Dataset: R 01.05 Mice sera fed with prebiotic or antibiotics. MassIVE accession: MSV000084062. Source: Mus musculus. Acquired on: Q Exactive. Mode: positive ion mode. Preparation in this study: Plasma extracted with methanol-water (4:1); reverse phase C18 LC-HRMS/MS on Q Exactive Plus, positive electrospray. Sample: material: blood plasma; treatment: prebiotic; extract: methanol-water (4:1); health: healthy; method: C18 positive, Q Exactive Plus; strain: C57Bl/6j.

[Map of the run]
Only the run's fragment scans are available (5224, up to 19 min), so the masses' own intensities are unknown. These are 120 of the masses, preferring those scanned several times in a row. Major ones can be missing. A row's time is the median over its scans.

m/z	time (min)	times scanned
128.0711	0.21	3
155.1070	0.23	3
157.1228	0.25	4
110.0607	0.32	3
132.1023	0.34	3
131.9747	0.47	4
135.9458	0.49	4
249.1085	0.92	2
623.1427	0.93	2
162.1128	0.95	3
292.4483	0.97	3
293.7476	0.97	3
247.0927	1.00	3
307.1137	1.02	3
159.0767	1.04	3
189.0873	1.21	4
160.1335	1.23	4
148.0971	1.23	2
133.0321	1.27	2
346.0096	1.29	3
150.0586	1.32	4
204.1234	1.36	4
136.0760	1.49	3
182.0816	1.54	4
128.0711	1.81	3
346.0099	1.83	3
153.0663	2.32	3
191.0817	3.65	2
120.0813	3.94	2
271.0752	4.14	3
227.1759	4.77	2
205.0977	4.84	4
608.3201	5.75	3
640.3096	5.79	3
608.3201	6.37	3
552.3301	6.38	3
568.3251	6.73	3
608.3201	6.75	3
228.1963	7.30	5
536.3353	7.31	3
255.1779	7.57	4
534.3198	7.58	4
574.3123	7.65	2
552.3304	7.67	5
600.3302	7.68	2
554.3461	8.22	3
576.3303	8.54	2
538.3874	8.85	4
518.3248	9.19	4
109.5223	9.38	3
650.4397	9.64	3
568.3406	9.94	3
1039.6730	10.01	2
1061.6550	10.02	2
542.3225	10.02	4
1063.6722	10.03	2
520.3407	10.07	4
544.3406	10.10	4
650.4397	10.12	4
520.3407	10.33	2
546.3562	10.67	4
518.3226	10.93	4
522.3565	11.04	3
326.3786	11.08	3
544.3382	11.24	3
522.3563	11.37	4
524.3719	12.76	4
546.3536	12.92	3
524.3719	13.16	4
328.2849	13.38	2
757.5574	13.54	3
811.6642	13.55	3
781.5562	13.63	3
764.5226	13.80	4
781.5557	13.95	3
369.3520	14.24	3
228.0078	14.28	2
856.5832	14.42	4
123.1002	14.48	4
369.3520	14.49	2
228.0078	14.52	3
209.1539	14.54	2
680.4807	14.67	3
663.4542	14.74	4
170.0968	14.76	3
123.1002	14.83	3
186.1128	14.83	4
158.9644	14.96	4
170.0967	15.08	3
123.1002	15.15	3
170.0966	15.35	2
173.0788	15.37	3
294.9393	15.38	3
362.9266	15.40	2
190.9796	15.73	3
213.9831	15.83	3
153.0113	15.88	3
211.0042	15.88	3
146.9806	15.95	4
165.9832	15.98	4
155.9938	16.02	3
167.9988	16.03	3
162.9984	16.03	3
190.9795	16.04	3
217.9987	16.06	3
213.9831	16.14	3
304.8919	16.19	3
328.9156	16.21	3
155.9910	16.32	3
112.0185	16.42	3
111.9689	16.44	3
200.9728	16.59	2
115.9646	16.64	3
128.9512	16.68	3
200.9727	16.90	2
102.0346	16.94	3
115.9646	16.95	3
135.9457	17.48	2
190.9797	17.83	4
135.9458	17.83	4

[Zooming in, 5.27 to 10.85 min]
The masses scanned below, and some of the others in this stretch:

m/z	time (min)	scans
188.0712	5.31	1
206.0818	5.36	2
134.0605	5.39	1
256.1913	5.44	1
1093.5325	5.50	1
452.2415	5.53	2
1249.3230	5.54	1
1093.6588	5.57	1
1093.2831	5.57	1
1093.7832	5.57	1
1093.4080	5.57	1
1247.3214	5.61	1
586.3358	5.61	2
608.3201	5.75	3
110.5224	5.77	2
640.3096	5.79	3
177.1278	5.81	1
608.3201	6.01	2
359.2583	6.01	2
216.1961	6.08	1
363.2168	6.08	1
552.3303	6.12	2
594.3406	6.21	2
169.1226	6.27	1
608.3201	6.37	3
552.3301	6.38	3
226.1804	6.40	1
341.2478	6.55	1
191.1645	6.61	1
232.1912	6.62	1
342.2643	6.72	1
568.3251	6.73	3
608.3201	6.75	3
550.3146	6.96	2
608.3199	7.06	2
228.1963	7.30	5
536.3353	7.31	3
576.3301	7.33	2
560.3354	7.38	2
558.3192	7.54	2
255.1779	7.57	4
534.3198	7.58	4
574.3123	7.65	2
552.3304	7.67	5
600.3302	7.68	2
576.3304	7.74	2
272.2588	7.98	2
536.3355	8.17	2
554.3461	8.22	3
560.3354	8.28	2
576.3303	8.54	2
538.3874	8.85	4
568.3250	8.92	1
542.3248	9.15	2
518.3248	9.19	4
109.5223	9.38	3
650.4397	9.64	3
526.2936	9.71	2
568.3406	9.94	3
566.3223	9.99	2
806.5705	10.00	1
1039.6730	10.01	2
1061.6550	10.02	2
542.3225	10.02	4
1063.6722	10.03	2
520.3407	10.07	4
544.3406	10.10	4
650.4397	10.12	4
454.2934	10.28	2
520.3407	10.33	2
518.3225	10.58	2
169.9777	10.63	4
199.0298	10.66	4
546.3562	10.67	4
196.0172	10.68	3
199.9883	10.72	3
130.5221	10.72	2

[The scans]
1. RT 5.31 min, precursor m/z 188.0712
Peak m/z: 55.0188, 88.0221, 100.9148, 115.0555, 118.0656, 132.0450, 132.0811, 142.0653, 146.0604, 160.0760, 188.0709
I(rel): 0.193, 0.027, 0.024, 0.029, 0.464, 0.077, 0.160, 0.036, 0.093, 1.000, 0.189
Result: Composition C11H10NO2+; not identified further.

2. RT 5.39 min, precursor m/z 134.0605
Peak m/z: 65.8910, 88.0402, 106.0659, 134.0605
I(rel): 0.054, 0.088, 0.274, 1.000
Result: Likely formula C8H7NO ([M+H]+, ion C8H8NO+).
Structure candidates for C8H7NO [M+H]+, most likely first:
  2-Oxindole, O=C1Cc2ccccc2N1 0.14
  something else 0.86

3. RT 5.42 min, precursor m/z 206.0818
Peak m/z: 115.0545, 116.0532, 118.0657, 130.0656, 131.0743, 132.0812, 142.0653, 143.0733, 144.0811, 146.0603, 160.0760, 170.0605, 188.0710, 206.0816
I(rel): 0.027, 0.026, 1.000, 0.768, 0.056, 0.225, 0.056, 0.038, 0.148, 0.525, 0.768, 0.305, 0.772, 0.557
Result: C11H11NO3, seen as [M+H]+. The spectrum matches Indolelactic acid, O=C(O)C(O)Cc1c[nH]c2ccccc12 (MSI level 2).

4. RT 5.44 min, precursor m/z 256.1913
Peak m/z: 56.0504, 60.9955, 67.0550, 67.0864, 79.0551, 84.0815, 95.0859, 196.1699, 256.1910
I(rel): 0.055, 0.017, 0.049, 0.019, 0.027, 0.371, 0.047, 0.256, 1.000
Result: Likely formula C14H25NO3 ([M+H]+, ion C14H26NO3+).
Structure candidates for C14H25NO3 [M+H]+, most likely first:
  2-[1-(2-hydroxycycloheptyl)piperidin-2-yl]acetic acid, O=C(O)CC1CCCCN1C1CCCCCC1O 0.24
  something else 0.76

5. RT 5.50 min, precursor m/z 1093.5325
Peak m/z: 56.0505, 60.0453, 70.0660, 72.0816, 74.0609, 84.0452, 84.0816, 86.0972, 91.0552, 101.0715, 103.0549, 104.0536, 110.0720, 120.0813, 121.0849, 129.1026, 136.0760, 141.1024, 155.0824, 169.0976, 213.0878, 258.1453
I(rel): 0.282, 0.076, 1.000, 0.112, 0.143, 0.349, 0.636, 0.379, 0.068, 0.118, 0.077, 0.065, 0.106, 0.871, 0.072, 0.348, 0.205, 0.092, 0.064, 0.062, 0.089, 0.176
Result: Fragments with one fitting formula: 120.0813 C8H10N+, 86.0972 C5H12N+, 84.0816 C5H10N+, 84.0452 C4H6NO+, 70.0660 C4H8N+. Often a marker: 120.0813 (phenylalanine immonium), 86.0972 (leucine or isoleucine immonium), 84.0816 (lysine or pipecolate immonium); isomers are possible.

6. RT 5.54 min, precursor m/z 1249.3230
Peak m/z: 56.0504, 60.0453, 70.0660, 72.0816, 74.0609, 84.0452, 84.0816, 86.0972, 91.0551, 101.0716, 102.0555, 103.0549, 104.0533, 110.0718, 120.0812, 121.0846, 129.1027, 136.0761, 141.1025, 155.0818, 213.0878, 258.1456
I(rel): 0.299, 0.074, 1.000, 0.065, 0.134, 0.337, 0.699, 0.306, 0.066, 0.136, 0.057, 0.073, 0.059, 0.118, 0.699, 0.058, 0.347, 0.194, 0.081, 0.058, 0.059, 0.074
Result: Fragments with one fitting formula: 120.0812 C8H10N+, 86.0972 C5H12N+, 84.0816 C5H10N+, 84.0452 C4H6NO+, 70.0660 C4H8N+. Often a marker: 120.0812 (phenylalanine immonium), 86.0972 (leucine or isoleucine immonium), 84.0816 (lysine or pipecolate immonium); isomers are possible.

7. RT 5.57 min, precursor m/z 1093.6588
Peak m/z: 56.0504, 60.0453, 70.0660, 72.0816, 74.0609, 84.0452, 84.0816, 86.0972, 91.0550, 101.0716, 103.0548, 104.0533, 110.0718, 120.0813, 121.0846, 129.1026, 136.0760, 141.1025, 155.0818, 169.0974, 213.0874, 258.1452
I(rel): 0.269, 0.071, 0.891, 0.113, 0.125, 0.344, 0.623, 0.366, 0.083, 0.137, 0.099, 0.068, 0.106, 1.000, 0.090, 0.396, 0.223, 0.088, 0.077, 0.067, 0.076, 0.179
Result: Fragments with one fitting formula: 120.0813 C8H10N+, 86.0972 C5H12N+, 84.0816 C5H10N+, 84.0452 C4H6NO+, 70.0660 C4H8N+. Often a marker: 120.0813 (phenylalanine immonium), 86.0972 (leucine or isoleucine immonium), 84.0816 (lysine or pipecolate immonium); isomers are possible.

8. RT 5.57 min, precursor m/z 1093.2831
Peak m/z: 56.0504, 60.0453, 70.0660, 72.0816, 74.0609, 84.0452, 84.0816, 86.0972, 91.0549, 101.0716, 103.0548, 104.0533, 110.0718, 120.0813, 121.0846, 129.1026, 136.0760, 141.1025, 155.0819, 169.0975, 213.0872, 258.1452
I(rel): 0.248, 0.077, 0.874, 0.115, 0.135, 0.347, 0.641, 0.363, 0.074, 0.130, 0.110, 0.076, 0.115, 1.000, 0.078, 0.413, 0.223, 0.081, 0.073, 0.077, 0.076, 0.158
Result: Fragments with one fitting formula: 120.0813 C8H10N+, 86.0972 C5H12N+, 84.0816 C5H10N+, 84.0452 C4H6NO+, 70.0660 C4H8N+. Often a marker: 120.0813 (phenylalanine immonium), 86.0972 (leucine or isoleucine immonium), 84.0816 (lysine or pipecolate immonium); isomers are possible.

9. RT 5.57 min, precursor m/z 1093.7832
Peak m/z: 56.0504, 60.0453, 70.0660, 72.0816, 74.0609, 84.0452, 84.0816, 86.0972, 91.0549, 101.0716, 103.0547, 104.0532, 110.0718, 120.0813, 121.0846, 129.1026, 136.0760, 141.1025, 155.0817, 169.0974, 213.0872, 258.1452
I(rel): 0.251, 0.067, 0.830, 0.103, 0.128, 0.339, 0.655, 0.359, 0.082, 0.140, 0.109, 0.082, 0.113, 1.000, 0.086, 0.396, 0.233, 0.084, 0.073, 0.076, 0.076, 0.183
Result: Fragments with one fitting formula: 120.0813 C8H10N+, 86.0972 C5H12N+, 84.0816 C5H10N+, 84.0452 C4H6NO+, 70.0660 C4H8N+. Often a marker: 120.0813 (phenylalanine immonium), 86.0972 (leucine or isoleucine immonium), 84.0816 (lysine or pipecolate immonium); isomers are possible.

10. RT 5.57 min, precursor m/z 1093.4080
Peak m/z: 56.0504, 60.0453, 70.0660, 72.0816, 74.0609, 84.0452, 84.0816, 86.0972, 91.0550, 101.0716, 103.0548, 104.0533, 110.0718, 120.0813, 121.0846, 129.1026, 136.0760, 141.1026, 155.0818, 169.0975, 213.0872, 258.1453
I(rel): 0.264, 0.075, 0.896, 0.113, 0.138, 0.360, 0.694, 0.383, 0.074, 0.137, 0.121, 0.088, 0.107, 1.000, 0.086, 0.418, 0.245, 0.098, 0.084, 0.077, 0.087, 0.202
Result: Fragments with one fitting formula: 120.0813 C8H10N+, 86.0972 C5H12N+, 84.0816 C5H10N+, 84.0452 C4H6NO+, 70.0660 C4H8N+. Often a marker: 120.0813 (phenylalanine immonium), 86.0972 (leucine or isoleucine immonium), 84.0816 (lysine or pipecolate immonium); isomers are possible.

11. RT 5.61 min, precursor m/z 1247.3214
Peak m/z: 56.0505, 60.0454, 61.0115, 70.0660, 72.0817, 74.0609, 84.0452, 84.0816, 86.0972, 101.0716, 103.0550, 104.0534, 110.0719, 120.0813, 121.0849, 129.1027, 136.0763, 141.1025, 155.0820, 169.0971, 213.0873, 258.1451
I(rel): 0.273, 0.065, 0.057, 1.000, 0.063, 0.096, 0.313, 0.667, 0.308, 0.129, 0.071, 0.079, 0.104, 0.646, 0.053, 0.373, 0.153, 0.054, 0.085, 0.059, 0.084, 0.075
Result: Fragments with one fitting formula: 120.0813 C8H10N+, 86.0972 C5H12N+, 84.0816 C5H10N+, 84.0452 C4H6NO+, 70.0660 C4H8N+. Often a marker: 120.0813 (phenylalanine immonium), 86.0972 (leucine or isoleucine immonium), 84.0816 (lysine or pipecolate immonium); isomers are possible.

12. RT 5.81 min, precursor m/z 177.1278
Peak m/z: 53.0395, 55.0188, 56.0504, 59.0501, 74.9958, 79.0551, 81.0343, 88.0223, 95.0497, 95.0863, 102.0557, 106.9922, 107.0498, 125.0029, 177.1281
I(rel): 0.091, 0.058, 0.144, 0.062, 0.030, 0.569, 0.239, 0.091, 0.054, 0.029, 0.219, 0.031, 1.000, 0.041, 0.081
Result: Composition C12H17O+; not identified further.
Structure candidates for C12H16O [M+H]+, most likely first:
  2-octa-1,2-dienylfuran, CCCCCC=C=Cc1ccco1 0.39
  C#CC(=O)C=CC=CCCCCC (in silico) 0.06
  something else 0.55

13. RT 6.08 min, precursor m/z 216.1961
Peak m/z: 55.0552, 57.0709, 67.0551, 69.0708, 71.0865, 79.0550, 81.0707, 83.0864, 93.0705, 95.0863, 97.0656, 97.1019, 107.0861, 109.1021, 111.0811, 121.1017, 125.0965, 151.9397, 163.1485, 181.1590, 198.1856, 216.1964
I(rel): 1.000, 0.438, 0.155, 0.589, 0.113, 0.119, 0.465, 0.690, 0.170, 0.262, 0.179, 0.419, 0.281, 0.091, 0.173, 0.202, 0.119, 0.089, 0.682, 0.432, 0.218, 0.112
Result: Composition C12H26NO2+; not identified further. Class: Fatty Acyls.

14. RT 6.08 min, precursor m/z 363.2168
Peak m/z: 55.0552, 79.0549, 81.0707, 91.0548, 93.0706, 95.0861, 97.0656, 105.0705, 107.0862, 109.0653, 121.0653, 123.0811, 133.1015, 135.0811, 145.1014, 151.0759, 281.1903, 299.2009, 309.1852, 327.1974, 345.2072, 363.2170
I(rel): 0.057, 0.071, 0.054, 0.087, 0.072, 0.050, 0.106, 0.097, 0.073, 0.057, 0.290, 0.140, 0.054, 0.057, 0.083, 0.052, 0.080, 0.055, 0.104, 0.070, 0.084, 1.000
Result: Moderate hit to Hydrocortisone, CC12CCC(=O)C=C1CCC1C2C(O)CC2(C)C1CCC2(O)C(=O)CO; C21H30O5 as [M+H]+. The formula is firmer than the structure.

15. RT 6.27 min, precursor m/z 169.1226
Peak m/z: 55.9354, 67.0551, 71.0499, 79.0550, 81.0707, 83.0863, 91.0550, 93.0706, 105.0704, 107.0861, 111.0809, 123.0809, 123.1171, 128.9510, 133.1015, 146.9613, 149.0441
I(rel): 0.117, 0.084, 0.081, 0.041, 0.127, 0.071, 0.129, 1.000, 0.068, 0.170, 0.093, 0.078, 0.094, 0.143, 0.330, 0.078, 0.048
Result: Composition C10H17O2+; not identified further.

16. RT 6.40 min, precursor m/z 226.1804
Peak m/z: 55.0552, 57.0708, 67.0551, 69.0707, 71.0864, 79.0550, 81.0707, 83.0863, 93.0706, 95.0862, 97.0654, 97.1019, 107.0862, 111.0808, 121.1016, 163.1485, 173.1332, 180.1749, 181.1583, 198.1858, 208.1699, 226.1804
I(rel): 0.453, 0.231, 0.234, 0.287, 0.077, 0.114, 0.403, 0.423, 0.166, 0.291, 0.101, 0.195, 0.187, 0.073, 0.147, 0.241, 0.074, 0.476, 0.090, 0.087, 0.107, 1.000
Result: Composition C13H24NO2+; not identified further.

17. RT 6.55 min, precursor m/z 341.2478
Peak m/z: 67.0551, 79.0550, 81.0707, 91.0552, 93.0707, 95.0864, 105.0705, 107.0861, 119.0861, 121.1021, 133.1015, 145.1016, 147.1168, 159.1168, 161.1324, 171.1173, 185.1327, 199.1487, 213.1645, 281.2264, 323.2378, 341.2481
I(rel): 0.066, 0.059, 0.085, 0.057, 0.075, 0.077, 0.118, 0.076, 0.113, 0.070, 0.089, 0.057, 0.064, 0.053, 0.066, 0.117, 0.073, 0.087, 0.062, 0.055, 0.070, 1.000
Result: Composition C23H33O2+; not identified further.

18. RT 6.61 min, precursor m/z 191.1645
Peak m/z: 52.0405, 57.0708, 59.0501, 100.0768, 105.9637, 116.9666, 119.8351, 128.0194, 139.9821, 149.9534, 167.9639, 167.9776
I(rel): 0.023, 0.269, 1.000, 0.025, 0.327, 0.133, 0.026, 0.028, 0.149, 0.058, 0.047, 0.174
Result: Likely formula C10H22O3 ([M+H]+, ion C10H23O3+).
Structure candidates for C10H22O3 [M+H]+, most likely first:
  1-(1-butoxypropan-2-yloxy)propan-2-ol, CCCCOCC(C)OCC(C)O 0.21
  3-(3-butoxypropoxy)propan-1-ol, CCCCOCCCOCCCO (in silico) 0.05
  2-(2-butoxypropoxy)propan-1-ol, CCCCOC(C)COC(C)CO 0.04
  something else 0.70

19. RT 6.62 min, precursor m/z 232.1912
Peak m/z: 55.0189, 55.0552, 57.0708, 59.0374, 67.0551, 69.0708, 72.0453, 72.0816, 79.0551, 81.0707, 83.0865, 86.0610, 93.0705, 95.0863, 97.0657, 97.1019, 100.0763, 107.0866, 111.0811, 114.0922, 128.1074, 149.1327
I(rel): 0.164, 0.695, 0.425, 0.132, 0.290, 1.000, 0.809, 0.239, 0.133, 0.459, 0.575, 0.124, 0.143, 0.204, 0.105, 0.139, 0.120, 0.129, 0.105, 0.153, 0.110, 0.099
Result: Likely formula C12H25NO3 ([M+H]+, ion C12H26NO3+).

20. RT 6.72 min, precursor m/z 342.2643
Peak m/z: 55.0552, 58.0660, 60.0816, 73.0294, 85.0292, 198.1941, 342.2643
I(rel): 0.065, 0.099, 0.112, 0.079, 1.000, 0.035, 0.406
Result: Composition C19H36NO4+; not identified further.

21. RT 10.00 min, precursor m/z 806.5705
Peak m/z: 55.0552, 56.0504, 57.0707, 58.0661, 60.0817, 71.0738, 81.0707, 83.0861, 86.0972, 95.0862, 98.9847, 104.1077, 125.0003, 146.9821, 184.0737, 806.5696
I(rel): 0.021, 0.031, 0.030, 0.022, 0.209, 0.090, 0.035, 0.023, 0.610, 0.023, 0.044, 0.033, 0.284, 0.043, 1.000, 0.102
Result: Likely the lipid PC 38:6 (C46H80NO8P, [M+H]+).

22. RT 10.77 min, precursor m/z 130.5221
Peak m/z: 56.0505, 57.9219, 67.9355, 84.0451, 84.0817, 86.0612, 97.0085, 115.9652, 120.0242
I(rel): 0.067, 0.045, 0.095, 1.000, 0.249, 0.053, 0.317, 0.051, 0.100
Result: Unassigned.

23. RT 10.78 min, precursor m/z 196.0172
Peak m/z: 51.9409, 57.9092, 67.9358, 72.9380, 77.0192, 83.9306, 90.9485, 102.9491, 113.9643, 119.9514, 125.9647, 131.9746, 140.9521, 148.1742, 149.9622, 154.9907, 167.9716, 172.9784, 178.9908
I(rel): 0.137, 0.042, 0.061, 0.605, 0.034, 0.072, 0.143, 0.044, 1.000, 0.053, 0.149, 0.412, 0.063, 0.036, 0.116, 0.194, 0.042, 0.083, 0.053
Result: Reads as inorganic or metal-containing ion.

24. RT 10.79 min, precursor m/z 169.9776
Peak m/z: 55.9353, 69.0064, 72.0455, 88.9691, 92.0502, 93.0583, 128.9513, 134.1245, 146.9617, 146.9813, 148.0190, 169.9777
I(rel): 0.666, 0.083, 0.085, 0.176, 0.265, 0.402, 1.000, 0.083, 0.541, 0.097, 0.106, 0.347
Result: Reads as inorganic or metal-containing ion.

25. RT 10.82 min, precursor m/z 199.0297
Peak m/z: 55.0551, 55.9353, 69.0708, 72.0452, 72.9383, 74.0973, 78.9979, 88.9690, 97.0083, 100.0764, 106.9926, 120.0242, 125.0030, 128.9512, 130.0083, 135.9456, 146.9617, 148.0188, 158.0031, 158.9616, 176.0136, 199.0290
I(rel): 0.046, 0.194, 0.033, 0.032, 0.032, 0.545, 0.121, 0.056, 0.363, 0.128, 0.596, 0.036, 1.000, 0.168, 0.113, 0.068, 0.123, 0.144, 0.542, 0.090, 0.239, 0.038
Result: Unknown.

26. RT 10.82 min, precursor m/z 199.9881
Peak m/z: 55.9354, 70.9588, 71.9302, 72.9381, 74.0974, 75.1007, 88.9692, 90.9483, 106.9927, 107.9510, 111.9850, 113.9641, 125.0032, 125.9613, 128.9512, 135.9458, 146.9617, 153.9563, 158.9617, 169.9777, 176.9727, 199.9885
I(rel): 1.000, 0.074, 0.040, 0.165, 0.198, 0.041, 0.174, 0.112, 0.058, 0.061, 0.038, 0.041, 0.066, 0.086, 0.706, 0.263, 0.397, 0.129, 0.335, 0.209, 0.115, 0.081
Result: Reads as inorganic or metal-containing ion.

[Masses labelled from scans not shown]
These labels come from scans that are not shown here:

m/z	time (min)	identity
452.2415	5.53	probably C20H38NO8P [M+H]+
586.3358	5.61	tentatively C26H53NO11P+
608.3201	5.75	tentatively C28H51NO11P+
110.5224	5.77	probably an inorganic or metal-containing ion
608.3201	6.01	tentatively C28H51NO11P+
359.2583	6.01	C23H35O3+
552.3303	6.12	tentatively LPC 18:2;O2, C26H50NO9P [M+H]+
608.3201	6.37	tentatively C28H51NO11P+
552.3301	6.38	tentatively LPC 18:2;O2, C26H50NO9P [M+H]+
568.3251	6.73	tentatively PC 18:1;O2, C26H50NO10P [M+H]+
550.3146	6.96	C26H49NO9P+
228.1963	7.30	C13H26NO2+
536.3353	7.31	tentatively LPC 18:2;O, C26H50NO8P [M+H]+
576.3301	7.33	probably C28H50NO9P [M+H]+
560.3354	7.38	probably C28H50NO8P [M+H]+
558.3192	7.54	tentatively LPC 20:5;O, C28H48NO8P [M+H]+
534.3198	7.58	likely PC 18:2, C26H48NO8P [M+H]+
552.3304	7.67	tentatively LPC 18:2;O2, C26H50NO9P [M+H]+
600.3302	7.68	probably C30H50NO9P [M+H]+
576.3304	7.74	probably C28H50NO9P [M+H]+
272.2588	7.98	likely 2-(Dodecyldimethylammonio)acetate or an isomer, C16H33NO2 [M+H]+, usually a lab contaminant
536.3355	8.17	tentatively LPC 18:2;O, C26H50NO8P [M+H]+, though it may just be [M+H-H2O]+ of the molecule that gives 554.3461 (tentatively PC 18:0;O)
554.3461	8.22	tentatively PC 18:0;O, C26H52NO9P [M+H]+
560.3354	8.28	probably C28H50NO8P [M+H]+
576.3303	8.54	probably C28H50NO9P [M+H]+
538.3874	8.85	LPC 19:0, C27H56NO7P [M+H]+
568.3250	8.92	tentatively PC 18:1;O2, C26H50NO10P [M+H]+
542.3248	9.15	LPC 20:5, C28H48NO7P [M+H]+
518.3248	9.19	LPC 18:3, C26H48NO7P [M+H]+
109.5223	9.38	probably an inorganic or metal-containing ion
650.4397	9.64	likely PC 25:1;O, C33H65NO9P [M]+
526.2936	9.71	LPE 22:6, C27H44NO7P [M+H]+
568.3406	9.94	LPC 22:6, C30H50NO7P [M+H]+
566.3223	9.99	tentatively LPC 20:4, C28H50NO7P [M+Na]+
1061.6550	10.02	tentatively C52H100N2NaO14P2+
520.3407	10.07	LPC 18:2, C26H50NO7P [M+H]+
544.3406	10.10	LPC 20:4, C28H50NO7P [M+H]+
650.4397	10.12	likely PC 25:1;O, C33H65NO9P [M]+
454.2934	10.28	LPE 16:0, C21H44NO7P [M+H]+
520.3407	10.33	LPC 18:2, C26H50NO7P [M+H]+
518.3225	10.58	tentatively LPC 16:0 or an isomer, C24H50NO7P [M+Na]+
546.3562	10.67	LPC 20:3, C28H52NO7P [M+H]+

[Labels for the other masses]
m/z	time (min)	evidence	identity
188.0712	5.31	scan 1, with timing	probably [M+H-H2O]+ of the molecule that gives 206.0818 (putatively Indolelactic acid)
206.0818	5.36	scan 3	putatively Indolelactic acid, C11H11NO3 [M+H]+
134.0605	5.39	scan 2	probably C8H7NO [M+H]+
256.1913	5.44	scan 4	probably C14H25NO3 [M+H]+
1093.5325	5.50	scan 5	no label
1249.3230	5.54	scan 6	no label
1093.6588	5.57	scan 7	no label
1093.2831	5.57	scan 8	no label
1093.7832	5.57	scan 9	no label
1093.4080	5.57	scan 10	no label
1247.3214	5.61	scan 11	no label
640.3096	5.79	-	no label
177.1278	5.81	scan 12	C12H17O+
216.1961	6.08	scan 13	C12H26NO2+
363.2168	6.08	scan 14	tentatively Hydrocortisone or an isomer, C21H30O5 [M+H]+
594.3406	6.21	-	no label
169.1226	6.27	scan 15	C10H17O2+
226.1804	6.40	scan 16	C13H24NO2+
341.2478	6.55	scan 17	C23H33O2+
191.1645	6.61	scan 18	probably C10H22O3 [M+H]+
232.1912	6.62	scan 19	probably C12H25NO3 [M+H]+
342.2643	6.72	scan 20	C19H36NO4+
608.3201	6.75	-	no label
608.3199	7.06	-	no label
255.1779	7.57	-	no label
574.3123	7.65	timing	probably [M+Na]+ of the molecule that gives 552.3304 (tentatively LPC 18:2;O2)
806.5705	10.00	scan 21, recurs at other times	likely PC 38:6, C46H80NO8P [M+H]+ (perhaps background, or a peak's tail)
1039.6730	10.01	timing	probably [2M+H]+ of the molecule that gives 520.3407 (LPC 18:2)
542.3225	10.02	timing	probably [M+Na]+ of the molecule that gives 520.3407 (LPC 18:2)
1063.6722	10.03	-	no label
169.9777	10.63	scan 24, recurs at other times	probably an inorganic or metal-containing ion (perhaps background, or a peak's tail)
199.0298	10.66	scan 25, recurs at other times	no label (perhaps background, or a peak's tail)
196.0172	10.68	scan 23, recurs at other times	probably an inorganic or metal-containing ion (perhaps background, or a peak's tail)
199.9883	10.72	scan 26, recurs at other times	probably an inorganic or metal-containing ion (perhaps background, or a peak's tail)
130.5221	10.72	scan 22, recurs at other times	no label (perhaps background, or a peak's tail)

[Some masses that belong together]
- At 5.36 min, 2 masses probably come from one molecule, putatively Indolelactic acid (C11H11NO3): 206.0818 [M+H]+ and 188.0712 [M+H-H2O]+.
- At 7.67 min, 2 masses probably come from one molecule, tentatively LPC 18:2;O2 (C26H50NO9P): 552.3304 [M+H]+ and 574.3123 [M+Na]+.
- At 10.07 min, 3 masses probably come from one molecule, LPC 18:2 (C26H50NO7P): 520.3407 [M+H]+, 542.3225 [M+Na]+ and 1039.6730 [2M+H]+.